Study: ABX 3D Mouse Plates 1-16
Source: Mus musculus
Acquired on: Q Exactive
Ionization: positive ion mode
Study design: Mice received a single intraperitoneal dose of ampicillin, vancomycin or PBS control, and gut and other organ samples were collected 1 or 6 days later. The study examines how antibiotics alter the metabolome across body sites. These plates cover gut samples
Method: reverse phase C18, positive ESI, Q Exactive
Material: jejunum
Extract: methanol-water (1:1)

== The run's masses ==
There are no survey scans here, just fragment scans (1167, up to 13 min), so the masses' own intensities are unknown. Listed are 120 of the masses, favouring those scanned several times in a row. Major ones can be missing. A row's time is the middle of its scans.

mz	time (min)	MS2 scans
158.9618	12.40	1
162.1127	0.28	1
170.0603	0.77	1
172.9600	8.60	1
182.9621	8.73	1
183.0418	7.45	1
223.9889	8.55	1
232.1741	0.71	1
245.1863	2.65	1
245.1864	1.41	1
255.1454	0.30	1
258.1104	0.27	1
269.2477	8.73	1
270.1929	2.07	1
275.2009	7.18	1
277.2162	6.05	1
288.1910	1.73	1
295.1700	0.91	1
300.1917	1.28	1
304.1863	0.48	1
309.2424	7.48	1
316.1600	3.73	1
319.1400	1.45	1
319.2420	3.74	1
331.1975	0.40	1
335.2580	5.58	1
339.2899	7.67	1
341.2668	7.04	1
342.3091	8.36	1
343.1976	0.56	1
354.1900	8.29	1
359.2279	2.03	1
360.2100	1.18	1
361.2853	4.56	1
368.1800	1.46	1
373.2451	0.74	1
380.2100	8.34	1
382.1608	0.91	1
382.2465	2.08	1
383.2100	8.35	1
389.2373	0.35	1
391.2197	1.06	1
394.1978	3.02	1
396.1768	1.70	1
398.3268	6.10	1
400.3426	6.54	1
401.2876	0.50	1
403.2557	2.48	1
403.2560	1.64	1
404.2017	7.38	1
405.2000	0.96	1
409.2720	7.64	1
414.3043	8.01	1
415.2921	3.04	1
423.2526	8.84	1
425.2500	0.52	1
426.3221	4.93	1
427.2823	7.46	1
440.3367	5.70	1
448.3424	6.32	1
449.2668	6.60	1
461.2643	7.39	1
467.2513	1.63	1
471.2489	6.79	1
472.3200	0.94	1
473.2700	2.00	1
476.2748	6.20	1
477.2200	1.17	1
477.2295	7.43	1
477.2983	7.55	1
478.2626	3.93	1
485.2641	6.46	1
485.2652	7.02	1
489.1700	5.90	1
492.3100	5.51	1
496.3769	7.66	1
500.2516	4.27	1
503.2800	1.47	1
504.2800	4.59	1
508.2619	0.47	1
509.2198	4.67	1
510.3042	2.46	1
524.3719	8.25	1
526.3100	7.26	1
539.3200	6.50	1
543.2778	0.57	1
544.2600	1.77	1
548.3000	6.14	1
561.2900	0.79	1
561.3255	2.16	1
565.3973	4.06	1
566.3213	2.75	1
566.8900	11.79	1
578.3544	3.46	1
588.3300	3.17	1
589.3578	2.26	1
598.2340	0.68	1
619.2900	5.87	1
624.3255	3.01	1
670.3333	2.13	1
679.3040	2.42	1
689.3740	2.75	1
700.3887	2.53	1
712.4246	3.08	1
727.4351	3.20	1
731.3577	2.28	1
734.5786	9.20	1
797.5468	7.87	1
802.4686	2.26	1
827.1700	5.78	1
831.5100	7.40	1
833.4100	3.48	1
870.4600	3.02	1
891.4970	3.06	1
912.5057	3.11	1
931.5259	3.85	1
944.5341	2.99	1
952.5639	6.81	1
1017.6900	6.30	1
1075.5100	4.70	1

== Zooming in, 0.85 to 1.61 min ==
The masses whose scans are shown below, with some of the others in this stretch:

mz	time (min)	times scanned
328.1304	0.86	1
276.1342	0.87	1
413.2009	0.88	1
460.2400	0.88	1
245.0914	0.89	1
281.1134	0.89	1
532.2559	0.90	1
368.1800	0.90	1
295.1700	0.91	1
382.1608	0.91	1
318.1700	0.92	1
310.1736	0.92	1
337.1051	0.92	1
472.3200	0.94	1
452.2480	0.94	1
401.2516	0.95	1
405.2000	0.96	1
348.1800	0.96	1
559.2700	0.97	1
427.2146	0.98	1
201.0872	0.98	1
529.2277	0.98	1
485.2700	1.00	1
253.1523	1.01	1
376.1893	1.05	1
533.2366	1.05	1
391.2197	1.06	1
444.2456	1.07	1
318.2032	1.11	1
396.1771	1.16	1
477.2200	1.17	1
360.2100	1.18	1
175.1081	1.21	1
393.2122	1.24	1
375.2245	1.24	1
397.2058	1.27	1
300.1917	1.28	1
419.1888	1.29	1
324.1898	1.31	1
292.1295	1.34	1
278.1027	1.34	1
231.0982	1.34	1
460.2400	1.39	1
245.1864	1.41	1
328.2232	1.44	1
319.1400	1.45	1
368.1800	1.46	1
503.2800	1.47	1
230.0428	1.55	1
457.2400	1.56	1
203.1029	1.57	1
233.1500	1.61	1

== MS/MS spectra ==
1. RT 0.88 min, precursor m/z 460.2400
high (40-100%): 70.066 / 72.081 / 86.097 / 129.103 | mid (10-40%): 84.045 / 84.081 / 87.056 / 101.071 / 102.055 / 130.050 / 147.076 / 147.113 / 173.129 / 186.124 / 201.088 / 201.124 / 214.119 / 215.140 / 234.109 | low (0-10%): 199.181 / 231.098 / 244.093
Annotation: C19H34N5O8+; most likely C19H33N5O8 as [M+H]+. No structure assigned. Estimated probability 0.84.
Peak formulas, by exact mass: 70.066 C4H8N+; 72.081 C4H10N+; 84.045 C4H6NO+; 84.081 C5H10N+; 86.097 C5H12N+; 87.056 C3H7N2O+; 101.071 C4H9N2O+; 102.055 C4H8NO2+; 130.050 C5H8NO3+; 147.076 C5H11N2O3+; 147.113 C6H15N2O2+; 173.129 C8H17N2O2+; 186.124 C8H16N3O2+; 199.181 C11H23N2O+; 201.088 C8H13N2O4+; 201.124 C9H17N2O3+; 214.119 C9H16N3O3+; 215.140 C10H19N2O3+; 231.098 C9H15N2O5+; 234.109 C8H16N3O5+; 244.093 C9H14N3O5+

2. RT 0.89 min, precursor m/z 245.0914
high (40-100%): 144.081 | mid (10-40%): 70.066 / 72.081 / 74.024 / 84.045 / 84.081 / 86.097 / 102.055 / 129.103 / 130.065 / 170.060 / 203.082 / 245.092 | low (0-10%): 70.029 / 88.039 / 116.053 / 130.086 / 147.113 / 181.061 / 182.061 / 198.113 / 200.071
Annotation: Best ion formula, uncertain: C13H13N2O3+. A better scan would help confirm this. Estimated probability 0.89.
Ranked candidates for C13H12N2O3 [M+H]+: 0.10 2-[2-(1H-indol-3-yl)-4-oxoazetidin-1-yl]acetic acid, O=C(O)CN1C(=O)CC1c1c[nH]c2ccccc12; 0.07 O=Cn1c2c(c3ccccc31)CC(C(=O)O)NC2; 0.83 something else
Peak formulas, by exact mass: 70.029 C3H4NO+ loss of C10H9NO2; 70.066 C4H8N+ loss of C9H5NO3; 74.024 C2H4NO2+ loss of C11H9NO; 84.045 C4H6NO+ loss of C9H7NO2; 88.039 C3H6NO2+ loss of C10H7NO; 102.055 C4H8NO2+ loss of C9H5NO; 130.065 C9H8N+ loss of C4H5NO3; 144.081 C10H10N+ loss of C3H3NO3; 170.060 C11H8NO+ loss of C2H5NO2; 181.061 C8H9N2O3+ loss of C5H4; 182.061 C12H8NO+ loss of CH5NO2; 200.071 C12H10NO2+ loss of CH3NO; 203.082 C11H11N2O2+ loss of C2H2O; 245.092 C13H13N2O3+ (precursor)

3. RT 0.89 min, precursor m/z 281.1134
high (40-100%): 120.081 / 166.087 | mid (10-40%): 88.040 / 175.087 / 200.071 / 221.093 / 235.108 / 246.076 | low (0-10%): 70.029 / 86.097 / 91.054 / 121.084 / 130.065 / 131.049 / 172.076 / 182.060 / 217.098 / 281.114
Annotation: Asp-Phe, C13H16N2O5, [M+H]+, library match (level 2). SMILES NC(CC(=O)O)C(O)=NC(Cc1ccccc1)C(=O)O.
Peak formulas, by exact mass: 70.029 C3H4NO+; 88.040 C3H6NO2+ loss of C10H11NO3; 91.054 C7H7+ benzyl/tropylium; 120.081 C8H10N+ phenylalanine immonium; 130.065 C9H8N+ loss of C4H9NO5; 131.049 C9H7O+ loss of C4H10N2O4; 166.087 C9H12NO2+ loss of C4H5NO3; 172.076 C11H10NO+ loss of C2H7NO4; 175.087 C10H11N2O+ loss of C3H6O4; 182.060 C12H8NO+; 200.071 C12H10NO2+; 217.098 C12H13N2O2+ loss of CH2O2 + H2O; 221.093 C11H13N2O3+ loss of C2H4O2; 235.108 C12H15N2O3+ loss of CH2O2; 246.076 C13H12NO4+ loss of H2O + NH3; 281.114 C13H17N2O5+ (precursor)

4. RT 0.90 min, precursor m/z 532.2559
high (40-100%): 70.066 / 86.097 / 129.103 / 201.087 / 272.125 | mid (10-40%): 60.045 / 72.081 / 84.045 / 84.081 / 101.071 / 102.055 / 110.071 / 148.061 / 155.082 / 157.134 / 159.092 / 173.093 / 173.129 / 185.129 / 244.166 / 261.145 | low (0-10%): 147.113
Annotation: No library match. Candidate ion formulas, none certain: C29H34N5O5+ 0.13. Small ions: 173.129 C8H17N2O2+, 173.093 C7H13N2O3+, 159.092 C10H11N2+, 157.134 C8H17N2O+, 155.082 C7H11N2O2+, 148.061 C5H10NO4+, 147.113 C6H15N2O2+, 110.071 C5H8N3+, 102.055 C4H8NO2+, 101.071 C4H9N2O+, 86.097 C5H12N+, 84.081 C5H10N+, 84.045 C4H6NO+, 72.081 C4H10N+, 70.066 C4H8N+, 60.045 C2H6NO+.

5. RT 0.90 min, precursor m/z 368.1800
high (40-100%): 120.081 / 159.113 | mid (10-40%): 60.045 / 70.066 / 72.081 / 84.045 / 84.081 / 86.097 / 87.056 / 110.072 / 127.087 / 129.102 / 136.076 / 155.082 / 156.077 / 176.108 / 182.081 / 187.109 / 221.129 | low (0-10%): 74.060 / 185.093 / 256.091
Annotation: C15H27N3NaO6+; most likely C15H27N3O6 as [M+Na]+. No structure assigned. This ion alone may not settle the call. Estimated probability 0.89.
Peak formulas, by exact mass: 60.045 C2H6NO+; 70.066 C4H8N+; 72.081 C4H10N+; 74.060 C3H8NO+; 84.045 C4H6NO+; 84.081 C5H10N+; 86.097 C5H12N+; 87.056 C3H7N2O+; 110.072 C5H8N3+; 120.081 C8H10N+; 127.087 C6H11N2O+; 136.076 C8H10NO+; 155.082 C7H11N2O2+; 156.077 C6H10N3O2+; 159.113 C7H15N2O2+; 176.108 C11H14NO+; 182.081 C9H12NO3+ loss of C6H15N2NaO3; 185.093 C8H13N2O3+ loss of C7H14NNaO3; 187.109 C8H15N2O3+ loss of C7H12NNaO3; 221.129 C12H17N2O2+; 256.091 C8H15N3NaO5+ loss of C7H12O

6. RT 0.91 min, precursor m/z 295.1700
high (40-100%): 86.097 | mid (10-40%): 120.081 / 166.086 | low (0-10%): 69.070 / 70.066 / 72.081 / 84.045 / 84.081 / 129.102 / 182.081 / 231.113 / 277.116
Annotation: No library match. Formula: undetermined. Small ions: 120.081 C8H10N+, 86.097 C5H12N+, 84.081 C5H10N+, 84.045 C4H6NO+, 69.070 C5H9+.

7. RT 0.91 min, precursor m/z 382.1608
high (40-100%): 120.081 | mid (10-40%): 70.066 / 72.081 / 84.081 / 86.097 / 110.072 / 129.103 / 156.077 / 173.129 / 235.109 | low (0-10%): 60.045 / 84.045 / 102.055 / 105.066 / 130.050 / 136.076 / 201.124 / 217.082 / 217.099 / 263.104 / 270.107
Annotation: Tentatively Phe-Asp-Thr, CC(O)C(NC(=O)C(CC(=O)O)NC(=O)C(N)Cc1ccccc1)C(=O)O or a related isomer (C17H23N3O7, [M+H]+). Estimated probability 0.52. Likely class: Polypeptides.
Ranked candidates for C17H23N3O7 [M+H]+: 0.41 Phe-Asp-Thr, CC(O)C(NC(=O)C(CC(=O)O)NC(=O)C(N)Cc1ccccc1)C(=O)O; 0.05 Phe-Ser-Glu, NC(Cc1ccccc1)C(=O)NC(CO)C(=O)NC(CCC(=O)O)C(=O)O; 0.03 Ser-Phe-Glu, NC(CO)C(=O)NC(Cc1ccccc1)C(=O)NC(CCC(=O)O)C(=O)O; 0.51 something else
Peak formulas, by exact mass: 60.045 C2H6NO+; 70.066 C4H8N+; 72.081 C4H10N+; 84.045 C4H6NO+; 84.081 C5H10N+; 86.097 C5H12N+; 102.055 C4H8NO2+; 105.066 C3H9N2O2+; 110.072 C5H8N3+; 120.081 C8H10N+; 130.050 C5H8NO3+; 136.076 C8H10NO+; 156.077 C6H10N3O2+; 173.129 C8H17N2O2+; 201.124 C9H17N2O3+ loss of C8H7NO4; 217.082 C8H13N2O5+ loss of C9H11NO2; 235.109 C12H15N2O3+ loss of C5H9NO4; 263.104 C13H15N2O4+ loss of C4H9NO3

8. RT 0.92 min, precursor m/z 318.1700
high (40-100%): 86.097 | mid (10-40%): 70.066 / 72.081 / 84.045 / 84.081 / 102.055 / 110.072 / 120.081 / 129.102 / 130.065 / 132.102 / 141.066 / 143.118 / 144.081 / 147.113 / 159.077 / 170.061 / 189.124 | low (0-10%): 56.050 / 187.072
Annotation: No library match. Formula: undetermined. Small ions: 147.113 C6H15N2O2+, 144.081 C10H10N+, 143.118 C7H15N2O+, 141.066 C6H9N2O2+, 132.102 C6H14NO2+, 130.065 C9H8N+, 120.081 C8H10N+, 110.072 C5H8N3+, 102.055 C4H8NO2+, 86.097 C5H12N+, 84.081 C5H10N+, 84.045 C4H6NO+, 72.081 C4H10N+, 70.066 C4H8N+.

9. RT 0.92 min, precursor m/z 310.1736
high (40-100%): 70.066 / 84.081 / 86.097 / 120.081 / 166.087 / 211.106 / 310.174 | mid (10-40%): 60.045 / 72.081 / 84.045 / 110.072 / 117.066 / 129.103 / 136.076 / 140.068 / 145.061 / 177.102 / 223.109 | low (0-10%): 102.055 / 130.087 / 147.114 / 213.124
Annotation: C13H25N3NaO4+; most likely C13H25N3O4 as [M+Na]+. No structure assigned. Estimated probability 0.74.
Peak formulas, by exact mass: 60.045 C2H6NO+; 70.066 C4H8N+; 72.081 C4H10N+; 84.045 C4H6NO+; 84.081 C5H10N+; 86.097 C5H12N+; 102.055 C4H8NO2+; 110.072 C5H8N3+; 117.066 C4H9N2O2+ loss of C9H16NNaO2; 120.081 C8H10N+; 130.087 C6H12NO2+ loss of C7H13N2NaO2; 136.076 C8H10NO+; 140.068 C5H11NNaO2+ loss of C8H14N2O2; 145.061 C5H9N2O3+ loss of C8H16NNaO; 166.087 C9H12NO2+; 177.102 C10H13N2O+; 211.106 C8H16N2NaO3+ loss of C5H9NO; 213.124 C10H17N2O3+ loss of C3H8NNaO; 223.109 C11H15N2O3+; 310.174 C13H25N3NaO4+ (precursor)

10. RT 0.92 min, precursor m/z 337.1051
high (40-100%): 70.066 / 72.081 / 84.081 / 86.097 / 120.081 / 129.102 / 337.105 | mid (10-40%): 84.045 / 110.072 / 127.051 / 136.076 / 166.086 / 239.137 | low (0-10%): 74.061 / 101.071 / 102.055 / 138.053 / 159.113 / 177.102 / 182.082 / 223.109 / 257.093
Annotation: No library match. Formula: undetermined. Small ions: 136.076 C8H10NO+, 127.051 C5H7N2O2+, 120.081 C8H10N+, 110.072 C5H8N3+, 102.055 C4H8NO2+, 101.071 C4H9N2O+, 86.097 C5H12N+, 84.081 C5H10N+, 84.045 C4H6NO+, 74.061 C3H8NO+, 72.081 C4H10N+, 70.066 C4H8N+.

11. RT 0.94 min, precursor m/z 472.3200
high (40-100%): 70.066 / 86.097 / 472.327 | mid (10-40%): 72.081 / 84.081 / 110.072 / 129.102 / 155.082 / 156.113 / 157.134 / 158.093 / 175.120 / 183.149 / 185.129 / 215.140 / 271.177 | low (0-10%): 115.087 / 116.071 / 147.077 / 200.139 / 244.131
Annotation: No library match. Formula: undetermined. Small ions: 158.093 C6H12N3O2+, 157.134 C8H17N2O+, 156.113 C7H14N3O+, 155.082 C7H11N2O2+, 147.077 C5H11N2O3+, 116.071 C5H10NO2+, 110.072 C5H8N3+, 86.097 C5H12N+, 84.081 C5H10N+, 72.081 C4H10N+, 70.066 C4H8N+.

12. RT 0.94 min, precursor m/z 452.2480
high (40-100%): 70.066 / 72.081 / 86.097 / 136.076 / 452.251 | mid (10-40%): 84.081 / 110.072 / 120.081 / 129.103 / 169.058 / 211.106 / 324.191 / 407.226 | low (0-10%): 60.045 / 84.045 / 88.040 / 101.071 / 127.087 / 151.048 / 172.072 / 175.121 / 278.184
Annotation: C19H35N5NaO6+; most likely C19H35N5O6 as [M+Na]+. No structure assigned. Estimated probability 0.74.
Peak formulas, by exact mass: 60.045 C2H6NO+; 70.066 C4H8N+; 72.081 C4H10N+; 84.045 C4H6NO+; 84.081 C5H10N+; 86.097 C5H12N+; 88.040 C3H6NO2+; 101.071 C4H9N2O+; 110.072 C5H8N3+; 120.081 C8H10N+; 127.087 C6H11N2O+; 136.076 C8H10NO+; 151.048 C5H8N2NaO2+; 169.058 C5H10N2NaO3+; 172.072 C6H10N3O3+; 175.121 C9H16N2Na+; 211.106 C8H16N2NaO3+; 324.191 C14H27N3NaO4+ loss of C5H8N2O2; 407.226 C18H32N4NaO5+ loss of CH3NO; 452.251 C19H35N5NaO6+ (precursor)

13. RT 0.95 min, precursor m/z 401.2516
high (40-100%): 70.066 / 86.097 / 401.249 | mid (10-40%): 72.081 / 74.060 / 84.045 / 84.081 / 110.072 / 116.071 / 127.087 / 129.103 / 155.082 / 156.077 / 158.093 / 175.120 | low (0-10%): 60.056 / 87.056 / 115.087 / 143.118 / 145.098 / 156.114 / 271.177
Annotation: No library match. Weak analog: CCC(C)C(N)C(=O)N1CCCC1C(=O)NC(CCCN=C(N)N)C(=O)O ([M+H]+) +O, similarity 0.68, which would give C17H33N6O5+. Candidate ion formulas, none certain: C17H33N6O5+ 0.21. Small ions: 158.093 C6H12N3O2+, 156.077 C6H10N3O2+, 155.082 C7H11N2O2+, 145.098 C6H13N2O2+, 143.118 C7H15N2O+, 127.087 C6H11N2O+, 116.071 C5H10NO2+, 115.087 C5H11N2O+, 110.072 C5H8N3+, 87.056 C3H7N2O+, 86.097 C5H12N+, 84.081 C5H10N+, 84.045 C4H6NO+, 74.060 C3H8NO+, 72.081 C4H10N+, 70.066 C4H8N+.

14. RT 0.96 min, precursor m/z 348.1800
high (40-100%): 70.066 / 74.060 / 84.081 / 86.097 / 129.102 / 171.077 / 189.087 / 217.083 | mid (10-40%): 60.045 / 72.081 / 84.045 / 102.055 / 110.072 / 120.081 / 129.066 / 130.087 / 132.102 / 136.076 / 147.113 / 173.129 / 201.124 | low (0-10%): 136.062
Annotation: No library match. Formula: undetermined. Small ions: 173.129 C8H17N2O2+, 171.077 C7H11N2O3+, 147.113 C6H15N2O2+, 136.076 C8H10NO+, 136.062 C5H6N5+, 132.102 C6H14NO2+, 130.087 C6H12NO2+, 129.066 C5H9N2O2+, 120.081 C8H10N+, 110.072 C5H8N3+, 102.055 C4H8NO2+, 86.097 C5H12N+, 84.081 C5H10N+, 84.045 C4H6NO+, 74.060 C3H8NO+, 72.081 C4H10N+, 70.066 C4H8N+, 60.045 C2H6NO+.

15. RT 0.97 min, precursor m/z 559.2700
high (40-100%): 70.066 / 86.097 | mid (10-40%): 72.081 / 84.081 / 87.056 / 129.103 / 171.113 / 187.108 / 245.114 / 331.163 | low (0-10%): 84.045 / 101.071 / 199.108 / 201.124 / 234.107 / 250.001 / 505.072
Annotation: Best ion formula, uncertain: C23H39N6O10+. Estimated probability 0.68.
Peak formulas, by exact mass: 70.066 C4H8N+; 72.081 C4H10N+; 84.045 C4H6NO+; 84.081 C5H10N+; 86.097 C5H12N+; 87.056 C3H7N2O+; 101.071 C4H9N2O+; 171.113 C8H15N2O2+; 187.108 C8H15N2O3+; 199.108 C9H15N2O3+; 201.124 C9H17N2O3+; 331.163 C13H23N4O6+

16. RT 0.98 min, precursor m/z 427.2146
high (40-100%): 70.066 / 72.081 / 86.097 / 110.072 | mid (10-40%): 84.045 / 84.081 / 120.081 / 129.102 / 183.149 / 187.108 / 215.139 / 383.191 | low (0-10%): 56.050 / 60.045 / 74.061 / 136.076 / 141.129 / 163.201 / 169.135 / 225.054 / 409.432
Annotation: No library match. Formula: undetermined. Small ions: 136.076 C8H10NO+, 120.081 C8H10N+, 110.072 C5H8N3+, 86.097 C5H12N+, 84.081 C5H10N+, 84.045 C4H6NO+, 74.061 C3H8NO+, 72.081 C4H10N+, 70.066 C4H8N+, 56.050 C3H6N+.

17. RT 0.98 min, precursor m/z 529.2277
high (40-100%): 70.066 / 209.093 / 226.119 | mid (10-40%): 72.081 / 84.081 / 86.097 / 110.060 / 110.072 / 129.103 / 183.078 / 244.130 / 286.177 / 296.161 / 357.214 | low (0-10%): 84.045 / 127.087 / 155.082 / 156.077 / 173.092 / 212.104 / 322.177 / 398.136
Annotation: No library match. Formula: undetermined. Small ions: 173.092 C7H13N2O3+, 156.077 C6H10N3O2+, 155.082 C7H11N2O2+, 127.087 C6H11N2O+, 110.072 C5H8N3+, 110.060 C6H8NO+, 86.097 C5H12N+, 84.081 C5H10N+, 84.045 C4H6NO+, 72.081 C4H10N+, 70.066 C4H8N+.

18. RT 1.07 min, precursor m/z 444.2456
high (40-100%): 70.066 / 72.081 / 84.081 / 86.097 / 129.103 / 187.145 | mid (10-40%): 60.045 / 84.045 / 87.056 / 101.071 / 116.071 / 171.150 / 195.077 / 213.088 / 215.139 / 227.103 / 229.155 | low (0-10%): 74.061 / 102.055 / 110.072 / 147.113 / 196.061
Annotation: C19H34N5O7+; most likely C19H33N5O7 as [M+H]+. No structure assigned. Estimated probability 0.94.
Peak formulas, by exact mass: 60.045 C2H6NO+; 70.066 C4H8N+; 72.081 C4H10N+; 74.061 C3H8NO+; 84.045 C4H6NO+; 84.081 C5H10N+; 86.097 C5H12N+; 87.056 C3H7N2O+; 101.071 C4H9N2O+; 102.055 C4H8NO2+; 110.072 C5H8N3+; 116.071 C5H10NO2+; 147.113 C6H15N2O2+; 171.150 C9H19N2O+; 187.145 C9H19N2O2+; 195.077 C9H11N2O3+; 213.088 C9H13N2O4+; 215.139 C10H19N2O3+; 227.103 C10H15N2O4+; 229.155 C11H21N2O3+

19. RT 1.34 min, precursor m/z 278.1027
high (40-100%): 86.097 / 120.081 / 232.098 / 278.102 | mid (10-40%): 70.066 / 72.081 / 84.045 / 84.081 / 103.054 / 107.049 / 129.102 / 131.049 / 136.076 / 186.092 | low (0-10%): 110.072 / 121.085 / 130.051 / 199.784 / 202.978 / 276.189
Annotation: Composition C14H16NO5+; not identified further. Estimated probability 0.99.
Peak formulas, by exact mass: 70.066 C4H8N+; 72.081 C4H10N+; 84.045 C4H6NO+ loss of C10H10O4; 84.081 C5H10N+ loss of C9H6O5; 103.054 C8H7+ loss of C6H9NO5; 107.049 C7H7O+ loss of C7H9NO4; 120.081 C8H10N+ loss of C6H6O5; 130.051 C5H8NO3+ loss of C9H8O2; 131.049 C9H7O+ loss of C5H9NO4; 136.076 C8H10NO+ loss of C6H6O4; 186.092 C12H12NO+ loss of C2H4O4; 232.098 C13H14NO3+ loss of CH2O2; 278.102 C14H16NO5+ (precursor)

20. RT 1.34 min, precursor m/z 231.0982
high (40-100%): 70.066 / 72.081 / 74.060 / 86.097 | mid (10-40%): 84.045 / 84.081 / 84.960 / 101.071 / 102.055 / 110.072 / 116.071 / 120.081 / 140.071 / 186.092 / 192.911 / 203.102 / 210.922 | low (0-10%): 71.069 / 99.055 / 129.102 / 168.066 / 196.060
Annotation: Composition C9H15N2O5+; not identified further. Estimated probability 0.99.
Peak formulas, by exact mass: 70.066 C4H8N+ loss of C5H7NO5; 72.081 C4H10N+ loss of C5H5NO5; 74.060 C3H8NO+ loss of C6H7NO4; 84.045 C4H6NO+ loss of C5H9NO4; 84.081 C5H10N+ loss of C4H5NO5; 86.097 C5H12N+ loss of C4H3NO5; 99.055 C4H7N2O+ loss of C5H8O4; 101.071 C4H9N2O+ loss of C5H6O4; 102.055 C4H8NO2+ loss of C5H7NO3; 116.071 C5H10NO2+ loss of C4H5NO3; 120.081 C8H10N+ loss of CH5NO5; 140.071 C7H10NO2+ loss of C2H5NO3; 168.066 C8H10NO3+ loss of CH5NO2; 196.060 C9H10NO4+ loss of H2O + NH3; 203.102 C8H15N2O4+ loss of CO

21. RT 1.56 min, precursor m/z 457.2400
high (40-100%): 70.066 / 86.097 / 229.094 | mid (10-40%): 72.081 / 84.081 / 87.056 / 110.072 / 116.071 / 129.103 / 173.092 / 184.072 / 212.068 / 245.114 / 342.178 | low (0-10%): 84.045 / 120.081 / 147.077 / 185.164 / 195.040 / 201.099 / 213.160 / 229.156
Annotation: C19H33N6O7+; most likely C19H32N6O7 as [M+H]+. No structure assigned. Estimated probability 0.94.
Ranked candidates for C19H32N6O7 [M+H]+: 0.11 CC(C)CC(NC(=O)C(CC(N)=O)NC(=O)C(N)CC(N)=O)C(=O)N1CCCC1C(=O)O (in silico); 0.05 CCC(C)C(NC(=O)C(CC(N)=O)NC(=O)C(N)CC(N)=O)C(=O)N1CCCC1C(=O)O (in silico); 0.84 something else
Peak formulas, by exact mass: 70.066 C4H8N+; 72.081 C4H10N+; 84.045 C4H6NO+; 84.081 C5H10N+; 86.097 C5H12N+; 87.056 C3H7N2O+; 110.072 C5H8N3+; 116.071 C5H10NO2+; 120.081 C8H10N+; 147.077 C5H11N2O3+; 173.092 C7H13N2O3+; 185.164 C10H21N2O+; 195.040 C8H7N2O4+; 201.099 C7H13N4O3+; 212.068 C8H10N3O4+; 213.160 C11H21N2O2+; 229.094 C8H13N4O4+; 229.156 C11H21N2O3+; 245.114 C10H17N2O5+; 342.178 C14H24N5O5+ loss of C5H9NO2

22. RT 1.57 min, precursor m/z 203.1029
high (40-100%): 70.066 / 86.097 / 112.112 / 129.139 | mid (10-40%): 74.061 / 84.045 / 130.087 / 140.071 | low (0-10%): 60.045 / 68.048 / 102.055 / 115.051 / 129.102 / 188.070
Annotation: Composition C8H15N2O4+; not identified further. Estimated probability 0.99.
Peak formulas, by exact mass: 60.045 C2H6NO+ loss of C6H9NO3; 70.066 C4H8N+ loss of C4H7NO4; 74.061 C3H8NO+ loss of C5H7NO3; 84.045 C4H6NO+ loss of C4H9NO3; 86.097 C5H12N+ loss of C3H3NO4; 102.055 C4H8NO2+ loss of C4H7NO2; 112.112 C7H14N+ loss of CHNO4; 115.051 C4H7N2O2+ loss of C4H8O2; 130.087 C6H12NO2+ loss of C2H3NO2; 140.071 C7H10NO2+ loss of CH5NO2

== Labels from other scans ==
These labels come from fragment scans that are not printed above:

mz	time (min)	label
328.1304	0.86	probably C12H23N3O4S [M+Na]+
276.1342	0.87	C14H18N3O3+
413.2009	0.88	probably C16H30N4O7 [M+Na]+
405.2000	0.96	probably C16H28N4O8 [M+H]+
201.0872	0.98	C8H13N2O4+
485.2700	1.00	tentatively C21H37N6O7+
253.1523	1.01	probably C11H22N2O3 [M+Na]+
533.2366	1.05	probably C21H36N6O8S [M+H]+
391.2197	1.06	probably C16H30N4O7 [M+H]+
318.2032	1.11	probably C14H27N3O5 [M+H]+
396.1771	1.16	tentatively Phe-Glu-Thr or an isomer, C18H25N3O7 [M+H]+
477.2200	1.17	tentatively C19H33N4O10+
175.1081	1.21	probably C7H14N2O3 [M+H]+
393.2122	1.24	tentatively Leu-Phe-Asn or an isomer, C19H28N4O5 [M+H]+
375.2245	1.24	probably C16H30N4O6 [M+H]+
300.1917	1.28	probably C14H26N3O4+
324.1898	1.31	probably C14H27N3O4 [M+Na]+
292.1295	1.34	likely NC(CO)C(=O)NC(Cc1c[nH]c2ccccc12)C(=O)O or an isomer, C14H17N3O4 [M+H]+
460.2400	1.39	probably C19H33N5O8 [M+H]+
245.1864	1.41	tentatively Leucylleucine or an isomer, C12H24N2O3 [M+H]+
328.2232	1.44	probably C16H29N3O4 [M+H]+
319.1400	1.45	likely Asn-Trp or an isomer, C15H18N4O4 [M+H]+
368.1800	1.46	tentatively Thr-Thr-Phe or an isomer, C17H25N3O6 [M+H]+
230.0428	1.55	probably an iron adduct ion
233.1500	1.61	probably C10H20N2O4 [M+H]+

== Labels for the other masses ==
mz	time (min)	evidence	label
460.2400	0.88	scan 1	probably C19H33N5O8 [M+H]+
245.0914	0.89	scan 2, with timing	probably [M+H-2H2O]+ of the molecule that gives 281.1134 (putatively Asp-Phe)
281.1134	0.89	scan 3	putatively Asp-Phe, C13H16N2O5 [M+H]+
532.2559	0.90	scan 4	unlabelled
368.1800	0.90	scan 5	probably C15H27N3O6 [M+Na]+
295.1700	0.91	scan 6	unlabelled
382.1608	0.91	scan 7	tentatively Phe-Asp-Thr or an isomer, C17H23N3O7 [M+H]+
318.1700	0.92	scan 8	unlabelled
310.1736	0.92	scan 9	probably C13H25N3O4 [M+Na]+
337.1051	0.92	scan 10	unlabelled
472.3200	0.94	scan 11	unlabelled
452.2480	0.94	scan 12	probably C19H35N5O6 [M+Na]+
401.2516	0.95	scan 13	unlabelled
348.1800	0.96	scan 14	unlabelled
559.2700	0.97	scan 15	tentatively C23H39N6O10+
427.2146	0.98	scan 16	unlabelled
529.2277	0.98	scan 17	unlabelled
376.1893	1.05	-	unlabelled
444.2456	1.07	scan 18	probably C19H33N5O7 [M+H]+
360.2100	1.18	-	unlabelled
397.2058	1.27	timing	probably [M+Na]+ of the molecule that gives 375.2245 (C16H30N4O6)
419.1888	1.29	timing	probably [M+2Na-H]+ of the molecule that gives 375.2245 (C16H30N4O6)
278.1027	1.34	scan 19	C14H16NO5+
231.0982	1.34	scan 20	C9H15N2O5+
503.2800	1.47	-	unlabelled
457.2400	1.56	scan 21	probably C19H32N6O7 [M+H]+
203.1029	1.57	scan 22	C8H15N2O4+

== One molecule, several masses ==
- At 0.89 min, 2 masses probably come from one molecule, putatively Asp-Phe (C13H16N2O5): 281.1134 [M+H]+ and 245.0914 [M+H-2H2O]+.
- At 1.24 min, 3 masses probably come from one molecule, C16H30N4O6: 375.2245 [M+H]+, 397.2058 [M+Na]+ and 419.1888 [M+2Na-H]+.